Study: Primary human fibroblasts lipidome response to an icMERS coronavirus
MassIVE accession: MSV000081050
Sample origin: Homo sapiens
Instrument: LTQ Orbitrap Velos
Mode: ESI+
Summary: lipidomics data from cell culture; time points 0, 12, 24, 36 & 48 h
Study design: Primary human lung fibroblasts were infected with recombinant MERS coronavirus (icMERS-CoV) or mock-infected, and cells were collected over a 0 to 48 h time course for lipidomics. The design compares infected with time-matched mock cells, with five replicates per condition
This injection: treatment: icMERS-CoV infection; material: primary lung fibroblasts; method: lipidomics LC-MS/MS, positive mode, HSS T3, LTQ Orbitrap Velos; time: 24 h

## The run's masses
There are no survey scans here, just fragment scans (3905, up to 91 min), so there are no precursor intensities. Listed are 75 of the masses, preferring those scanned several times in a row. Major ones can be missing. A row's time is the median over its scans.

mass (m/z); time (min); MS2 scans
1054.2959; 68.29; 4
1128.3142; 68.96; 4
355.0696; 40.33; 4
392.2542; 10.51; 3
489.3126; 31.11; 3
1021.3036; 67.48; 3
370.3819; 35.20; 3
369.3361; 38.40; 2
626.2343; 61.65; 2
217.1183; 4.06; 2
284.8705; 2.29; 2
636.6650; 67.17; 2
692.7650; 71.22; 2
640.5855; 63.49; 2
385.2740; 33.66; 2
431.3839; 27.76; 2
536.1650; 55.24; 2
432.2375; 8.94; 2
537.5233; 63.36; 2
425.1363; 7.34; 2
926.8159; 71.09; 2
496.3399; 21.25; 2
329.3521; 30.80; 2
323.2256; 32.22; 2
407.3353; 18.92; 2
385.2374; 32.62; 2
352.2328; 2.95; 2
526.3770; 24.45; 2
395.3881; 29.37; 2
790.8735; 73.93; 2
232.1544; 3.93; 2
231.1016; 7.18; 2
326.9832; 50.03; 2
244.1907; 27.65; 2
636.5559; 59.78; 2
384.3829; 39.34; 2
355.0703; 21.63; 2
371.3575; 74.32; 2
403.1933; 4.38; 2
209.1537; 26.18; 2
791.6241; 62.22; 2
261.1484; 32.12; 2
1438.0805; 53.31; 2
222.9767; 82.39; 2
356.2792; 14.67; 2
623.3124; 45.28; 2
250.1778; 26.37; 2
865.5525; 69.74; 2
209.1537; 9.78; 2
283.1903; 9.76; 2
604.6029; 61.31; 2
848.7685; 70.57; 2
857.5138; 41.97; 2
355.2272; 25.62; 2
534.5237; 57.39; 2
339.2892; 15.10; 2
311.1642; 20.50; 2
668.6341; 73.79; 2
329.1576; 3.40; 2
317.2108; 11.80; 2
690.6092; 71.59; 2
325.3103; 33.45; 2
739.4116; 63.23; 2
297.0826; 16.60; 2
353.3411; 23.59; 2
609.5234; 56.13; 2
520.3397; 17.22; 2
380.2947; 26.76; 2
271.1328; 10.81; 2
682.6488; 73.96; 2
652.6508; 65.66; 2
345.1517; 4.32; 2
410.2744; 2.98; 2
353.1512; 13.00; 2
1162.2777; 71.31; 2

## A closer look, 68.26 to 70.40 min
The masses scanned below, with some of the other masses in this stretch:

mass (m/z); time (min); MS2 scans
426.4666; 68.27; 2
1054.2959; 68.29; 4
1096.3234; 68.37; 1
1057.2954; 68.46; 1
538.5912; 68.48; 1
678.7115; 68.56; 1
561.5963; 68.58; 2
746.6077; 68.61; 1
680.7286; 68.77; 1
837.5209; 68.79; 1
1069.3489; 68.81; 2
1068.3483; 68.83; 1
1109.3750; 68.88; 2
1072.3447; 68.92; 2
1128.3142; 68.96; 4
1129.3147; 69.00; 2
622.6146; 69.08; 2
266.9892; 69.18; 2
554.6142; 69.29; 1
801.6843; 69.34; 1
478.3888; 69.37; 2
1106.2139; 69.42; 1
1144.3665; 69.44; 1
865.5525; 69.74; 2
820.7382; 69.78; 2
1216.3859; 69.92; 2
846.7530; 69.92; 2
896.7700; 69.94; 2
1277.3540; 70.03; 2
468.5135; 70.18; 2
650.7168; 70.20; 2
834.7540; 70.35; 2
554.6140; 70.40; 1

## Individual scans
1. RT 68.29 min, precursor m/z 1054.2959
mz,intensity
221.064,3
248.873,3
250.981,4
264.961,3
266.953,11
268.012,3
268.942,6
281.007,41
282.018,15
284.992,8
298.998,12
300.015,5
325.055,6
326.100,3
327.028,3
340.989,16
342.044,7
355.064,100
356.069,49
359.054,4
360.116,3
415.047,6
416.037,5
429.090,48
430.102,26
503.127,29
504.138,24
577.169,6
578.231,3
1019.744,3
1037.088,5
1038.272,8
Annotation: Likely siloxane background ion. A better scan would help confirm this.

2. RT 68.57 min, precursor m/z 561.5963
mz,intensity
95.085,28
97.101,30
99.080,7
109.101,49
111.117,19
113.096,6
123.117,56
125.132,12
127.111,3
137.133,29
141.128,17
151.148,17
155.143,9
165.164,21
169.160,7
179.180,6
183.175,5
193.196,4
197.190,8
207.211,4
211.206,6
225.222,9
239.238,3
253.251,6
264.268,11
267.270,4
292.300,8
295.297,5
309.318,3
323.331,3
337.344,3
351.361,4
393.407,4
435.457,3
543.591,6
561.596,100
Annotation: Ion formula probably C39H77O+.
Possible structures for C39H76O [M+H]+ (probability): nonatriacont-30-en-2-one, CCCCCCCCC=CCCCCCCCCCCCCCCCCCCCCCCCCCCCC(C)=O (0.35); something else (0.65)
Assigned peaks: 561.596 C39H77O+ (precursor); 435.457 C30H59O+; 351.361 C24H47O+; 323.331 C22H43O+; 225.222 C15H29O+; 211.206 C14H27O+; 207.211 C15H27+; 197.190 C13H25O+; 193.196 C14H25+; 183.175 C12H23O+; 179.180 C13H23+; 165.164 C12H21+; 155.143 C10H19O+; 151.148 C11H19+; 141.128 C9H17O+; 137.133 C10H17+; 127.111 C8H15O+; 125.132 C9H17+; 123.117 C9H15+; 113.096 C7H13O+; 111.117 C8H15+; 109.101 C8H13+; 99.080 C6H11O+; 97.101 C7H13+; 95.085 C7H11+

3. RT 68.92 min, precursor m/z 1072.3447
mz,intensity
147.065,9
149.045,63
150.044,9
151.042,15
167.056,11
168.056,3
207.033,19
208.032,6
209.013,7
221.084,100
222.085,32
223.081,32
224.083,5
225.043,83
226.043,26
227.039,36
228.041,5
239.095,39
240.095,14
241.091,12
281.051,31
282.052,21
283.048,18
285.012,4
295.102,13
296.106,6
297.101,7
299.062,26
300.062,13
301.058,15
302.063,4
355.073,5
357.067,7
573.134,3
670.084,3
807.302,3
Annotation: Low-mass fragments fit 167.056 C6H7N4O2+, 147.065 C6H11O4+.

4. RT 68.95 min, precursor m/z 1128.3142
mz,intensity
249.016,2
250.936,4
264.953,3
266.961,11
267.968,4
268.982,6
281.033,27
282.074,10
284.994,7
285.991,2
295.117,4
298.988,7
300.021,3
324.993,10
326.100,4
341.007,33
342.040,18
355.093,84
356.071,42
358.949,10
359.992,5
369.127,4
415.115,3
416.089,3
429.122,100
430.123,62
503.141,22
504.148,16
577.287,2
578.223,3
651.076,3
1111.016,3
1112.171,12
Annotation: Likely siloxane background ion. A better scan would help confirm this.

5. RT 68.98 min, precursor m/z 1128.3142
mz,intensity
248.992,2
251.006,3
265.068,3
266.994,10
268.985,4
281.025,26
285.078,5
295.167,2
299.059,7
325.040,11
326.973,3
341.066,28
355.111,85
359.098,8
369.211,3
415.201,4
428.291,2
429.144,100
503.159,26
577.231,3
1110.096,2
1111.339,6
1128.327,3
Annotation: Likely siloxane background ion. A better scan would help confirm this.

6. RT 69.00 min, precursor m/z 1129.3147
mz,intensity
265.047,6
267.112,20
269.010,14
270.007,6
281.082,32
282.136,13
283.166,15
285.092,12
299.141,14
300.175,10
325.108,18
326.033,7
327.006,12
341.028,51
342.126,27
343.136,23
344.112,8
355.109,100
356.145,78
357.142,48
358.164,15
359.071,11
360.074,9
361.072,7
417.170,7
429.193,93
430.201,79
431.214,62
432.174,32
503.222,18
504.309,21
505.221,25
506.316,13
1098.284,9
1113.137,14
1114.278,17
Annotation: Likely siloxane background ion. A better scan would help confirm this.

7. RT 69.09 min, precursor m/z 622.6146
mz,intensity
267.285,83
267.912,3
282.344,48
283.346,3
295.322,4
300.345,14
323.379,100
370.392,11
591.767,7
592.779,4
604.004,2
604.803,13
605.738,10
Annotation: Ion formula probably C40H80NO3+. A better scan would help confirm this. Much of the strong signal is not assigned to this ion.

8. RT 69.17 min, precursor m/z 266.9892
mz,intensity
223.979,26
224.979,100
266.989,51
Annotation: Likely inorganic or metal-containing ion.

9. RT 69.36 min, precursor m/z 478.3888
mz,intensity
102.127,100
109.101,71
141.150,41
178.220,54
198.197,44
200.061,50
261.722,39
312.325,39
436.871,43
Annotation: Ion formula probably C29H52NO4+.
Assigned peaks: 312.325 C20H42NO+; 109.101 C8H13+; 102.127 C6H16N+

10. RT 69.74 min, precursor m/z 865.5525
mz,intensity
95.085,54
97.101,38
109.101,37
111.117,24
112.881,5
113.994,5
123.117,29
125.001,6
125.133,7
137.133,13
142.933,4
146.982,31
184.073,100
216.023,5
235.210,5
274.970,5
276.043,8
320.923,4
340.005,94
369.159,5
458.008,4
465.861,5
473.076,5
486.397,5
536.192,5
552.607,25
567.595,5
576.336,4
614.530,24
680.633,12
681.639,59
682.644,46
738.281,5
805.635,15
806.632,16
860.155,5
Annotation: Low-mass fragments fit 137.133 C10H17+, 125.133 C9H17+, 123.117 C9H15+, 111.117 C8H15+, 109.101 C8H13+, 97.101 C7H13+, 95.085 C7H11+.

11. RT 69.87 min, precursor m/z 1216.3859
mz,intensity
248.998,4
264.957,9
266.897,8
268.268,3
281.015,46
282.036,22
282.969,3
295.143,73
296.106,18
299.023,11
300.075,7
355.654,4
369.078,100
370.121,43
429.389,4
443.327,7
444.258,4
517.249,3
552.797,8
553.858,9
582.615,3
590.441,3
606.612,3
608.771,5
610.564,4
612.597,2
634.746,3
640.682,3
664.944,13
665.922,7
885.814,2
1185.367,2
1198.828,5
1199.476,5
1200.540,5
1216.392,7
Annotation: Likely siloxane background ion. A better scan would help confirm this.

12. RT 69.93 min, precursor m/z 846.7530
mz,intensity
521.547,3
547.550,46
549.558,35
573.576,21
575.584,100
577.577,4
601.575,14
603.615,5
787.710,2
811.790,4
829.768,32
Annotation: Ion formula C53H100NO6+; adduct and structure open. A better scan would help confirm this.

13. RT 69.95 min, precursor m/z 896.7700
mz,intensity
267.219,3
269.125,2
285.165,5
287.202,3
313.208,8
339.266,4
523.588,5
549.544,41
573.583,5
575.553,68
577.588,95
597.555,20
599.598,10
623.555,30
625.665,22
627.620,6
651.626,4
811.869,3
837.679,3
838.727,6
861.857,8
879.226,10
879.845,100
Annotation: Ion formula probably C57H102NO6+.

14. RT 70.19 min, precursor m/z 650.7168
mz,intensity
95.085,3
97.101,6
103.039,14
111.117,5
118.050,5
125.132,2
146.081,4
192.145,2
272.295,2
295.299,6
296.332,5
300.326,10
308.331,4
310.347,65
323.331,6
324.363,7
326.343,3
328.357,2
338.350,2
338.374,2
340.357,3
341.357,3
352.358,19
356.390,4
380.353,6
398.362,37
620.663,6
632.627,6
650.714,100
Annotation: Likely inorganic or metal-containing ion. A better scan would help confirm this.

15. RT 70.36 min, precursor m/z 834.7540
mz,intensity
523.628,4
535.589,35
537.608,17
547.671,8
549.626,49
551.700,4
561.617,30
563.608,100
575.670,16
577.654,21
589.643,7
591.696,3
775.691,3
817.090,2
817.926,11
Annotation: Ion formula probably C52H100NO6+.

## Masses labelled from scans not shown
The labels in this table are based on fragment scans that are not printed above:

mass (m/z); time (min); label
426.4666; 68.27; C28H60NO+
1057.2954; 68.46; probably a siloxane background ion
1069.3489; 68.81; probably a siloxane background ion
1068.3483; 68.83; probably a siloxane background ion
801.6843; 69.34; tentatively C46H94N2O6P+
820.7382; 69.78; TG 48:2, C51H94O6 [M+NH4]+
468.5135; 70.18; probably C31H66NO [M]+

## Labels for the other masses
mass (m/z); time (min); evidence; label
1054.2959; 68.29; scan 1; probably a siloxane background ion
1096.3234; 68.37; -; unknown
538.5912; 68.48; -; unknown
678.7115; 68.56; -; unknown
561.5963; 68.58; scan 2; tentatively C39H77O+
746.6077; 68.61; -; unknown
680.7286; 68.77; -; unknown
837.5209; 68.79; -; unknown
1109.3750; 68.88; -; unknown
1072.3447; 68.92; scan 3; unknown
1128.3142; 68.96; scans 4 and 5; probably a siloxane background ion
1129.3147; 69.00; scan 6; probably a siloxane background ion
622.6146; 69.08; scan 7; tentatively C40H80NO3+ (the spectrum may be mixed)
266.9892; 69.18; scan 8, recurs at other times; probably an inorganic or metal-containing ion (perhaps background, or a peak's tail)
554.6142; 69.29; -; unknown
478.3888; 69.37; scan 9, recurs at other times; tentatively C29H52NO4+ (perhaps background, or a peak's tail)
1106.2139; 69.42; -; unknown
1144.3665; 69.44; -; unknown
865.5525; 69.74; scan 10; unknown
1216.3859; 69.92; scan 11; probably a siloxane background ion
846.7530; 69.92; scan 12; probably C53H100NO6+
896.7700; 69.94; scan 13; tentatively C57H102NO6+
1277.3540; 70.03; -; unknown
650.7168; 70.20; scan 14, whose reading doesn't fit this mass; unknown
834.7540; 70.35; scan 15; tentatively C52H100NO6+
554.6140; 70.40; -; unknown